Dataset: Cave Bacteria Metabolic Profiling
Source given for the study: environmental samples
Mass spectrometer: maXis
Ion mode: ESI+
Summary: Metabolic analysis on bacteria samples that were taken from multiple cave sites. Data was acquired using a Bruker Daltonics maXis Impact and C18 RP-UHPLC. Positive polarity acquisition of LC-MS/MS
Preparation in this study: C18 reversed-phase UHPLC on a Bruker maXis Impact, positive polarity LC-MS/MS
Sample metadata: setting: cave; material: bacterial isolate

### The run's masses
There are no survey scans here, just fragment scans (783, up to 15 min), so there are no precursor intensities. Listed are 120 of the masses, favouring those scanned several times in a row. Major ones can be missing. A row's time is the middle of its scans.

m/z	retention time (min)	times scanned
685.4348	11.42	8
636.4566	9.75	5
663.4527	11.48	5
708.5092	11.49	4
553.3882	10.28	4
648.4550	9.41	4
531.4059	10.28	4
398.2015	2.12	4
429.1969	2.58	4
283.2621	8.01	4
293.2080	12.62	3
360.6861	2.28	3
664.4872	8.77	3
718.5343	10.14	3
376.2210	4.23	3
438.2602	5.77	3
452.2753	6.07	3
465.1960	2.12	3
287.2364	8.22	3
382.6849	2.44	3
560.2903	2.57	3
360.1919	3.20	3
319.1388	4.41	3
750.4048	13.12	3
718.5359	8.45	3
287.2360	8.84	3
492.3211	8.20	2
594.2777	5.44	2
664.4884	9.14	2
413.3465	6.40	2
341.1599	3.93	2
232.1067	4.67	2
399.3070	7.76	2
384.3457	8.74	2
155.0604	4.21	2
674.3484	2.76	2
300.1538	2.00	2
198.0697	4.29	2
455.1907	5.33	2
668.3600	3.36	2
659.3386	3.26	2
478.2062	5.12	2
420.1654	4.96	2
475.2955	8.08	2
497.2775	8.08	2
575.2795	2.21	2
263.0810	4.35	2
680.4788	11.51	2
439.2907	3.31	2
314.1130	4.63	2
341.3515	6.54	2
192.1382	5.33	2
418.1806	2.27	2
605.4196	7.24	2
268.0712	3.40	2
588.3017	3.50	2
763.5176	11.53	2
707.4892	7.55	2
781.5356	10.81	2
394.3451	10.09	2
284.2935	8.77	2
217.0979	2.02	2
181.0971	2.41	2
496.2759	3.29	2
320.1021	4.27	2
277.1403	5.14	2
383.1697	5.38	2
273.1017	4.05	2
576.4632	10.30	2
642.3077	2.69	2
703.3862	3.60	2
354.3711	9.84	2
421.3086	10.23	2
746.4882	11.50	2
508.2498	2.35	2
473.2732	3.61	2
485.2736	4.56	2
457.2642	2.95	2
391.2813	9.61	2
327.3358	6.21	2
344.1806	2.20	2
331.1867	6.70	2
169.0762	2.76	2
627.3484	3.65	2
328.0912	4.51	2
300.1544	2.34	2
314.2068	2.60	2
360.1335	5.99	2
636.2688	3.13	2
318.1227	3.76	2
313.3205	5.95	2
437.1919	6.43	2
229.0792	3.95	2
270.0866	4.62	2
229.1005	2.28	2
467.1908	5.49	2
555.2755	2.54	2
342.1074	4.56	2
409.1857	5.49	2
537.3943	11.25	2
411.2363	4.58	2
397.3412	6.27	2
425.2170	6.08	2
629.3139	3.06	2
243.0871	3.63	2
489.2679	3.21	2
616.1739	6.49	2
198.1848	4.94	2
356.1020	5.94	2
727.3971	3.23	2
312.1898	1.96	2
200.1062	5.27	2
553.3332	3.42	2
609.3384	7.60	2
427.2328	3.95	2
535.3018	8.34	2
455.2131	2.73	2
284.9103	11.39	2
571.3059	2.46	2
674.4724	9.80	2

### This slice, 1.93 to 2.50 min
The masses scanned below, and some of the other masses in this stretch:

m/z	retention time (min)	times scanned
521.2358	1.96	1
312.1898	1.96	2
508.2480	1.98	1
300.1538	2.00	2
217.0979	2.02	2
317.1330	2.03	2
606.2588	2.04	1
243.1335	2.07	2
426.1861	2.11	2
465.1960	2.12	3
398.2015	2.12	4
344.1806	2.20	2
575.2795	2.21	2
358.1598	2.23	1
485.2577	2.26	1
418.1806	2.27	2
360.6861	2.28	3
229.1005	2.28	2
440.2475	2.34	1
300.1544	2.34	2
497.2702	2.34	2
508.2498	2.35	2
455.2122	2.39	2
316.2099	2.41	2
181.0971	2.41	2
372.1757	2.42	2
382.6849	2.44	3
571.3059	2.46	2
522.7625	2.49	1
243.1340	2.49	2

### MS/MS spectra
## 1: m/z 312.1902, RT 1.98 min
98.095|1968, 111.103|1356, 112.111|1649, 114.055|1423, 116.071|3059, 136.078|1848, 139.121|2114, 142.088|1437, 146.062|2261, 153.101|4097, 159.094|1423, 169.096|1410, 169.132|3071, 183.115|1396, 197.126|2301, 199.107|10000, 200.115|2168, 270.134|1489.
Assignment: [M+H]+ of C15H25N3O4; a weak lead is Val-pro-pro, CC(C)C(N)C(=O)N1CCCC1C(=O)N1CCCC1C(=O)O or something close to it. A better scan would help confirm this. (p = 0.66).
Peak assignments: 98.095 = C6H12N+; 112.111 = C7H14N+; 114.055 = C5H8NO2+; 116.071 = C5H10NO2+; 136.078 = C8H10NO+; 139.121 = C8H15N2+; 142.088 = C7H12NO2+; 153.101 = C8H13N2O+; 169.096 = C8H13N2O2+; 169.132 = C9H17N2O+; 183.115 = C14H15+; 199.107 = C9H15N2O3+
Possible structures for C15H25N3O4 [M+H]+ (probability): Val-pro-pro, CC(C)C(N)C(=O)N1CCCC1C(=O)N1CCCC1C(=O)O, p=0.35; not listed, p=0.65

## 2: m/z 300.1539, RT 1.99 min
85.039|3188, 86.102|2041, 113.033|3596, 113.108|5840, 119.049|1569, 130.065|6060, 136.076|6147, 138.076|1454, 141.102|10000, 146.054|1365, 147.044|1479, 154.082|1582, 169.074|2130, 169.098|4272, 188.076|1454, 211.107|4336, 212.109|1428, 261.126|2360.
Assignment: Low-mass fragments fit 113.108 C6H13N2+, 113.033 C4H5N2O2+, 85.039 C3H5N2O+.

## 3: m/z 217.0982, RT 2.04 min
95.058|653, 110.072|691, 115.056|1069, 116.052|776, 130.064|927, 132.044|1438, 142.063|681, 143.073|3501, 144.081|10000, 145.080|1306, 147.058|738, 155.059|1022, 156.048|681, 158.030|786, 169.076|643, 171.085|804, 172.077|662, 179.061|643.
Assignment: Best ion formula, uncertain: C12H13N2O2+. (p = 0.73).
Peak assignments: 115.056 = C9H7+; 130.064 = C9H8N+ loss of C3H5NO2; 132.044 = C8H6NO+ loss of C4H7NO; 144.081 = C10H10N+ loss of C2H3NO2; 155.059 = C10H7N2+ loss of C2H6O2; 169.076 = C11H9N2+ loss of CH4O2; 172.077 = C11H10NO+ loss of CH3NO

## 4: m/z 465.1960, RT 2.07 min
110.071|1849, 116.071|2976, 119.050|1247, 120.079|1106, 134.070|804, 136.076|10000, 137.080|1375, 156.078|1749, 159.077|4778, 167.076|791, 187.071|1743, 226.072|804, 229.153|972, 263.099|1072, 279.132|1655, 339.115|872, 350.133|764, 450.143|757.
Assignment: C21H29N4O8+; most likely C21H28N4O8 as [M+H]+. No structure assigned. A better scan would help confirm this. (p = 0.91).
Peak assignments: 110.071 = C5H8N3+; 116.071 = C5H10NO2+; 119.050 = C8H7O+; 120.079 = C8H10N+; 134.070 = C7H8N3+; 136.076 = C8H10NO+; 156.078 = C6H10N3O2+; 159.077 = C6H11N2O3+; 187.071 = C7H11N2O4+; 226.072 = C10H12NO5+; 229.153 = C11H21N2O3+; 263.099 = C8H15N4O6+; 339.115 = C15H19N2O7+; 350.133 = C16H20N3O6+

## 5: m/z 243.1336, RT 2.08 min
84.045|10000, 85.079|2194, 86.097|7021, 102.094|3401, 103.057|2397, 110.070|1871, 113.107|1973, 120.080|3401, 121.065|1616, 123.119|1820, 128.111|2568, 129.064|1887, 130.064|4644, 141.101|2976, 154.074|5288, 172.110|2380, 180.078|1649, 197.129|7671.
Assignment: Best ion formula, uncertain: C11H19N2O4+. (p = 0.83).
Peak assignments: 84.045 = C4H6NO+; 86.097 = C5H12N+; 113.107 = C6H13N2+; 120.080 = C8H10N+; 121.065 = C8H9O+; 129.064 = C5H9N2O2+; 130.064 = C9H8N+; 141.101 = C7H13N2O+; 197.129 = C10H17N2O2+ loss of CH2O2
Possible structures (probability): Pyroglutamylleucine, CC(C)CC(NC(=O)C1CCC(=O)N1)C(=O)O as [M+H]+, p=0.13; gamma-Glu-Ile, CCC(C)C(NC(=O)CCC(N)C(=O)O)C(=O)O as [M+H-H2O]+, p=0.04; not listed, p=0.83

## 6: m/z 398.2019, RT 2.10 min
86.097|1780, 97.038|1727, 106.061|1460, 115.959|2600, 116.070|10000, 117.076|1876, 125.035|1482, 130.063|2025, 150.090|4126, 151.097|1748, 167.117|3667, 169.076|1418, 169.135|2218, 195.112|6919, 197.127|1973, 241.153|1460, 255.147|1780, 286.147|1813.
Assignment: Low-mass fragments fit 116.070 C5H10NO2+, 86.097 C5H12N+. Often a marker: 86.097 (leucine or isoleucine immonium); isomers are possible.

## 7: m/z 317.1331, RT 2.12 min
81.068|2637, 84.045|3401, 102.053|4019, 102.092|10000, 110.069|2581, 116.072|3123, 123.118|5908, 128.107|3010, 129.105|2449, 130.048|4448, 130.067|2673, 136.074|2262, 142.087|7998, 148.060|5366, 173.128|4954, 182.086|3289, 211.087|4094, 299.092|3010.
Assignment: Low-mass fragments fit 123.118 C9H15+, 116.072 C5H10NO2+, 102.053 C4H8NO2+, 84.045 C4H6NO+. Often a marker: 84.045 (glutamate or glutamine fragment); isomers are possible. Formula candidates: C13H21N2O7+, score 0.16.

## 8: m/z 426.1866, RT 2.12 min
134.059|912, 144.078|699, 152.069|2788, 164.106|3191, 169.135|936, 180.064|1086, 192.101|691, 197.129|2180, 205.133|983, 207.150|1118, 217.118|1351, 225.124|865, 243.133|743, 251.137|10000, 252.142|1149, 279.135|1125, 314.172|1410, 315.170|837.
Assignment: Formula candidates: C19H28N3O8+, score 0.14.

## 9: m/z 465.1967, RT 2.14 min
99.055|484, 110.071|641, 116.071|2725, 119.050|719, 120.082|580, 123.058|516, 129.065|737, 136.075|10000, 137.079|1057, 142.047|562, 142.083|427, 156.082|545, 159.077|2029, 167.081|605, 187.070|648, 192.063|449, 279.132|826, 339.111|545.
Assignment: C21H29N4O8+; most likely C21H28N4O8 as [M+H]+. No structure assigned. A better scan would help confirm this. (p = 0.89).
Peak assignments: 99.055 = C4H7N2O+; 110.071 = C5H8N3+; 116.071 = C5H10NO2+; 119.050 = C8H7O+; 120.082 = C8H10N+; 129.065 = C5H9N2O2+; 136.075 = C8H10NO+; 156.082 = C11H10N+; 159.077 = C6H11N2O3+; 167.081 = C8H11N2O2+; 187.070 = C7H11N2O4+; 192.063 = C5H10N3O5+

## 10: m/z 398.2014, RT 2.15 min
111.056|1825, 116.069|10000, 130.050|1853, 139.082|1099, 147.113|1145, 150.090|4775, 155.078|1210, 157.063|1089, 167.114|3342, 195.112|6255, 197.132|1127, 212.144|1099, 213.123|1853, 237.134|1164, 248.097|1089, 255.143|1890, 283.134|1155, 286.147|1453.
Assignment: Low-mass fragments fit 116.069 C5H10NO2+, 111.056 C5H7N2O+.

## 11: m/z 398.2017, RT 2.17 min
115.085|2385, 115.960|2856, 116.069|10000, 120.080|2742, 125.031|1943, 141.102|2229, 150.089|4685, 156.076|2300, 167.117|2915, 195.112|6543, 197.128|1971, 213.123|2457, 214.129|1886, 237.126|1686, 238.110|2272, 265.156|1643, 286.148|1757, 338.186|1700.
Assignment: Low-mass fragments fit 116.069 C5H10NO2+, 115.085 C5H11N2O+.

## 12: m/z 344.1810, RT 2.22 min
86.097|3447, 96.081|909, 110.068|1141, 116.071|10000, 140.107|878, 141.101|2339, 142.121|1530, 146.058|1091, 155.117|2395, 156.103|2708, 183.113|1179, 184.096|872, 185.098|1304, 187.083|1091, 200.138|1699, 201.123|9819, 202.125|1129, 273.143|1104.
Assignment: [M+H]+ of C15H25N3O6; a weak lead is Asp-Ile-Pro, CCC(C)C(NC(=O)C(N)CC(=O)O)C(=O)N1CCCC1C(=O)O or something close to it. (p = 0.51). Class: Carboxylic acids and derivatives.
Peak assignments: 86.097 = C5H12N+; 96.081 = C6H10N+; 116.071 = C5H10NO2+; 140.107 = C8H14NO+; 141.101 = C7H13N2O+; 146.058 = C9H8NO+; 155.117 = C8H15N2O+; 156.103 = C8H14NO2+; 183.113 = C9H15N2O2+; 184.096 = C9H14NO3+; 185.098 = C13H13O+; 200.138 = C9H18N3O2+; 201.123 = C9H17N2O3+; 273.143 = C12H21N2O5+ loss of C3H5NO
Possible structures for C15H25N3O6 [M+H]+ (probability): Asp-Ile-Pro, CCC(C)C(NC(=O)C(N)CC(=O)O)C(=O)N1CCCC1C(=O)O, p=0.38; Asp-Leu-Pro, CC(C)CC(NC(=O)C(N)CC(=O)O)C(=O)N1CCCC1C(=O)O, p=0.04; not listed, p=0.58

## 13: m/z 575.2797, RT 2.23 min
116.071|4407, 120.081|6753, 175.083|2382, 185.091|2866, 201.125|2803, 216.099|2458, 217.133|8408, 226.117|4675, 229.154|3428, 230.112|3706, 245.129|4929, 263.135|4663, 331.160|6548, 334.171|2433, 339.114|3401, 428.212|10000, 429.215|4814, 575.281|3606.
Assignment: [M+H]+ of C27H38N6O8; a weak lead is NC(=O)CCC(NC(=O)C1CCCN1C(=O)C1CCCN1C(=O)C(N)Cc1ccccc1)C(=O)NC(CO)C(=O)O or something close to it. A better scan would help confirm this. (p = 0.65).
Peak assignments: 116.071 = C5H10NO2+; 120.081 = C8H10N+; 175.083 = C5H11N4O3+; 185.091 = C8H13N2O3+; 217.133 = C13H17N2O+; 229.154 = C11H21N2O3+; 245.129 = C14H17N2O2+; 263.135 = C9H19N4O5+; 334.171 = C12H24N5O6+; 575.281 = C27H39N6O8+ precursor

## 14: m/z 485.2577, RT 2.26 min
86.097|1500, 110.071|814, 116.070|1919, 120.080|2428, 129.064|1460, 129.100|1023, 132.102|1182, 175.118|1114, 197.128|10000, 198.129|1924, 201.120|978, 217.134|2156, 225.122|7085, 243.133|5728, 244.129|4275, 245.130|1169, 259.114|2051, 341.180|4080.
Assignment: Best ion formula, uncertain: C22H37N4O8+. (p = 0.63).
Peak assignments: 86.097 = C5H12N+; 110.071 = C5H8N3+; 116.070 = C5H10NO2+; 120.080 = C8H10N+; 132.102 = C6H14NO2+; 175.118 = C6H15N4O2+; 197.128 = C10H17N2O2+; 217.134 = C13H17N2O+; 225.122 = C11H17N2O3+; 243.133 = C11H19N2O4+; 244.129 = C10H18N3O4+; 341.180 = C15H25N4O5+

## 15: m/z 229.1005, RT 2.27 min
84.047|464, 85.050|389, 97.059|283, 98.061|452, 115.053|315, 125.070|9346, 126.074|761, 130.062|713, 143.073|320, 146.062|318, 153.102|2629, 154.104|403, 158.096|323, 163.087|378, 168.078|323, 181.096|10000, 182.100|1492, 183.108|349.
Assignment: [M+H]+ of C10H16N2O2S; a weak lead is cyclo(methionylpropyl), CSCCC1NC(=O)C2CCCN2C1=O or something close to it. (p = 0.56).
Peak assignments: 98.061 = C5H8NO+; 125.070 = C6H9N2O+; 153.102 = C8H13N2O+ loss of C2H4OS; 181.096 = C9H13N2O2+ loss of CH4S

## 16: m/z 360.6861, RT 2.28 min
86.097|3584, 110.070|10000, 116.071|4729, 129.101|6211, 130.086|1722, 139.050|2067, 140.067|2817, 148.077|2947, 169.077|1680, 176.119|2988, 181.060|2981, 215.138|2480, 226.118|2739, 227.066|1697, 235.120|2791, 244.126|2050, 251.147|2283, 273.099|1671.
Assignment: Low-mass fragments fit 116.071 C5H10NO2+, 86.097 C5H12N+. Often a marker: 86.097 (leucine or isoleucine immonium); isomers are possible.

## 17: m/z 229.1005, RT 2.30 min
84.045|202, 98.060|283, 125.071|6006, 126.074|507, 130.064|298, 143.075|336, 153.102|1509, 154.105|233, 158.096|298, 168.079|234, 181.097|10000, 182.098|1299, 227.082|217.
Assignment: [M+H]+ of C10H16N2O2S; a weak lead is cyclo(methionylpropyl), CSCCC1NC(=O)C2CCCN2C1=O or something close to it. (p = 0.58).
Peak assignments: 125.071 = C6H9N2O+; 153.102 = C8H13N2O+ loss of C2H4OS; 181.097 = C9H13N2O2+ loss of CH4S

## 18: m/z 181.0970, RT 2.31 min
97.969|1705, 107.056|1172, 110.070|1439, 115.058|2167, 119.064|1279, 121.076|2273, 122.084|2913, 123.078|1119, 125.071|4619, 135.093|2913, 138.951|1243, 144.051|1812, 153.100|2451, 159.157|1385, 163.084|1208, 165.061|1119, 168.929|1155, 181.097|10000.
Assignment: Best ion formula, uncertain: C9H13N2O2+. Possibly formed in the source.

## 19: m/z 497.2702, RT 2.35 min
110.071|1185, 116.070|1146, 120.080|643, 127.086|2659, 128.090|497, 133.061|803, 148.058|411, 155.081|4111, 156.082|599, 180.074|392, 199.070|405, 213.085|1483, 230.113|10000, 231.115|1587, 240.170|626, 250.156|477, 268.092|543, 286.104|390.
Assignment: [M+H]+ of C22H36N6O7; a weak lead is CCC(C)C(NC(=O)C1CCCN1C(=O)CN)C(=O)N1CCCC1C(=O)NC(CC(N)=O)C(=O)O or something close to it. (p = 0.52). Class: Polypeptides.
Peak assignments: 110.071 = C5H8N3+; 116.070 = C5H10NO2+; 120.080 = C8H10N+; 133.061 = C4H9N2O3+; 155.081 = C7H11N2O2+; 230.113 = C9H16N3O4+; 240.170 = C12H22N3O2+; 250.156 = C13H20N3O2+

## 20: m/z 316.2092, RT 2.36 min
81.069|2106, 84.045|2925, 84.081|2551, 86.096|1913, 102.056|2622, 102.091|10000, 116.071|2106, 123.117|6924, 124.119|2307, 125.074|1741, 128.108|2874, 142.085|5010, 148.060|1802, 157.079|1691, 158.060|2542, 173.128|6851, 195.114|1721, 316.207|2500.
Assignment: Best ion formula, uncertain: C16H30NO5+. A better scan would help confirm this. (p = 0.68).
Peak assignments: 81.069 = C6H9+; 84.045 = C4H6NO+; 84.081 = C5H10N+; 86.096 = C5H12N+; 102.056 = C4H8NO2+; 102.091 = C5H12NO+; 116.071 = C5H10NO2+; 123.117 = C9H15+; 128.108 = C7H14NO+; 142.085 = C7H12NO2+; 148.060 = C5H10NO4+; 158.060 = C10H8NO+
Possible structures for C16H29NO5 [M+H]+ (probability): COC(=O)CCC(=O)OCCN1C(C)(C)CC(O)CC1(C)C, p=0.27; C=C(CC(=O)OC)OOCCN1C(C)(C)CC(O)CC1(C)C, p=0.05; COC(=O)CCC(=O)OCCN1C(C)(C)CCC(O)C1(C)C, p=0.04; not listed, p=0.64

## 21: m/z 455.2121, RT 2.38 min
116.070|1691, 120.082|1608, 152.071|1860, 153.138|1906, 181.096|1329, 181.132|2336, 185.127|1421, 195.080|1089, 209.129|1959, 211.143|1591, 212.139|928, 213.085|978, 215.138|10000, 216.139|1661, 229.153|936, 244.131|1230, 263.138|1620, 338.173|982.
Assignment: Best ion formula, uncertain: C20H31N4O8+. (p = 0.83).
Peak assignments: 116.070 = C5H10NO2+; 120.082 = C8H10N+; 152.071 = C8H10NO2+; 153.138 = C9H17N2+; 181.096 = C9H13N2O2+; 181.132 = C10H17N2O+; 185.127 = C9H17N2O2+; 195.080 = C14H11O+; 209.129 = C11H17N2O2+; 211.143 = C11H19N2O2+; 212.139 = C10H18N3O2+; 215.138 = C10H19N2O3+; 229.153 = C11H21N2O3+; 338.173 = C16H24N3O5+
Possible structures for C20H32N4O9 [M+H-H2O]+ (probability): CC(C)C(NC(=O)C1CCCN1C(=O)C(CCC(=O)O)NC(=O)C(N)CCC(=O)O)C(=O)O (in silico), p=0.14; not listed, p=0.86

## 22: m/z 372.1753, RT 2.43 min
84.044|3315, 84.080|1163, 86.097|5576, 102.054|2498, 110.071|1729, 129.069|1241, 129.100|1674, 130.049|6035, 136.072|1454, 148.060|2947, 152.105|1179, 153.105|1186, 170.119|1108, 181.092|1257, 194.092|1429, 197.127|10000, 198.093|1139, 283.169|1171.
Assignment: Best ion formula, uncertain: C16H26N3O7+. A better scan would help confirm this. (p = 0.90).
Peak assignments: 84.044 = C4H6NO+; 84.080 = C5H10N+; 86.097 = C5H12N+; 102.054 = C4H8NO2+; 110.071 = C5H8N3+; 129.069 = C10H9+; 130.049 = C5H8NO3+; 136.072 = C3H10N3O3+; 148.060 = C5H10NO4+; 152.105 = C4H14N3O3+; 170.119 = C9H16NO2+; 194.092 = C9H12N3O2+; 197.127 = C10H17N2O2+; 198.093 = C13H12NO+; 283.169 = C14H23N2O4+ loss of C2H3NO3
Possible structures (probability): Glu-Leu-Glu, CC(C)CC(NC(=O)C(N)CCC(=O)O)C(=O)NC(CCC(=O)O)C(=O)O as [M+H-H2O]+, p=0.09; CC(C)CC(NC(=O)C1CCC(=O)N1)C(=O)NC(CCC(=O)O)C(=O)O as [M+H]+ (in silico), p=0.03; not listed, p=0.88

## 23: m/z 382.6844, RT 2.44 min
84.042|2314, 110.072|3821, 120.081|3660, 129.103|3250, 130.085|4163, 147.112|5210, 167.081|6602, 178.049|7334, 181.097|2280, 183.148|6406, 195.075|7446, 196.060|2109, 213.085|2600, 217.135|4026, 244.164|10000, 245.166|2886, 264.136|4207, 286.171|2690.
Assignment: No confident match or formula.

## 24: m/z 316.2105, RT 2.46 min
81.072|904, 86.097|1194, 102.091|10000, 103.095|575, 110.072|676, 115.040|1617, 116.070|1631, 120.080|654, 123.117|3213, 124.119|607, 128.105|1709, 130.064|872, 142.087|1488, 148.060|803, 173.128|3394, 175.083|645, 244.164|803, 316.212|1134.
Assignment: Best ion formula, uncertain: C16H30NO5+. A better scan would help confirm this. (p = 0.79).
Peak assignments: 81.072 = C6H9+; 86.097 = C5H12N+; 102.091 = C5H12NO+; 115.040 = C5H7O3+; 116.070 = C5H10NO2+; 120.080 = C8H10N+; 123.117 = C9H15+; 130.064 = C9H8N+; 142.087 = C7H12NO2+; 148.060 = C5H10NO4+; 316.212 = C16H30NO5+ precursor
Possible structures for C16H29NO5 [M+H]+ (probability): COC(=O)CCC(=O)OCCN1C(C)(C)CC(O)CC1(C)C, p=0.31; C=C(CC(=O)OC)OOCCN1C(C)(C)CC(O)CC1(C)C, p=0.06; COC(=O)CCC(=O)OCCN1C(C)(C)CCC(O)C1(C)C, p=0.04; not listed, p=0.59

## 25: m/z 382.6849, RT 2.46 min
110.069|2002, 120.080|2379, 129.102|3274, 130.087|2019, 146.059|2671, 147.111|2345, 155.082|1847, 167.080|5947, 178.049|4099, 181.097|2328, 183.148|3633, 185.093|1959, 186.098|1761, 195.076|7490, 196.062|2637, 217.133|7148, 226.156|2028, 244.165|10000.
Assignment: Low-mass fragments fit 147.111 C6H15N2O2+.

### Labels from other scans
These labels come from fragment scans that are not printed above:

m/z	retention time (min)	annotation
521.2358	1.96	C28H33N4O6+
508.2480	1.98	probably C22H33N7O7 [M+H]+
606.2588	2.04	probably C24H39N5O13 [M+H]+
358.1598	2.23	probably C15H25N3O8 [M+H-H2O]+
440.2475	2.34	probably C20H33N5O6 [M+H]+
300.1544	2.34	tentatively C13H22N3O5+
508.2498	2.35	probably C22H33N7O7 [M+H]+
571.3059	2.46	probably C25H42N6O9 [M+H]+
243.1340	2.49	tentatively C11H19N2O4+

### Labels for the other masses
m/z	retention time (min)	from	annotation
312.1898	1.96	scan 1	tentatively Val-pro-pro or an isomer, C15H25N3O4 [M+H]+
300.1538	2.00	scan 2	unassigned
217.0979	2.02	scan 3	tentatively C12H13N2O2+
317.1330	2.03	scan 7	unassigned
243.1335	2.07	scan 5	tentatively C11H19N2O4+
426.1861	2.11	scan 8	unassigned
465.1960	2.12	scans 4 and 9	probably C21H28N4O8 [M+H]+
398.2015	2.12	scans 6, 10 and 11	unassigned
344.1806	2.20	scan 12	tentatively Asp-Ile-Pro or an isomer, C15H25N3O6 [M+H]+
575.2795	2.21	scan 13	tentatively NC(=O)CCC(NC(=O)C1CCCN1C(=O)C1CCCN1C(=O)C(N)Cc1ccccc1)C(=O)NC(CO)C(=O)O or an isomer, C27H38N6O8 [M+H]+
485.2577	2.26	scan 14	tentatively C22H37N4O8+
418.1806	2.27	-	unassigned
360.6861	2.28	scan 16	unassigned
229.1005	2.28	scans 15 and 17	tentatively cyclo(methionylpropyl) or an isomer, C10H16N2O2S [M+H]+
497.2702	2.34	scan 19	tentatively CCC(C)C(NC(=O)C1CCCN1C(=O)CN)C(=O)N1CCCC1C(=O)NC(CC(N)=O)C(=O)O or an isomer, C22H36N6O7 [M+H]+
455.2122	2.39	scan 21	tentatively C20H31N4O8+
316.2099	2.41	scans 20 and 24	tentatively C16H30NO5+
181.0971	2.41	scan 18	tentatively C9H13N2O2+
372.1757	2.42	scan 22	tentatively C16H26N3O7+
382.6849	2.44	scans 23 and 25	unassigned
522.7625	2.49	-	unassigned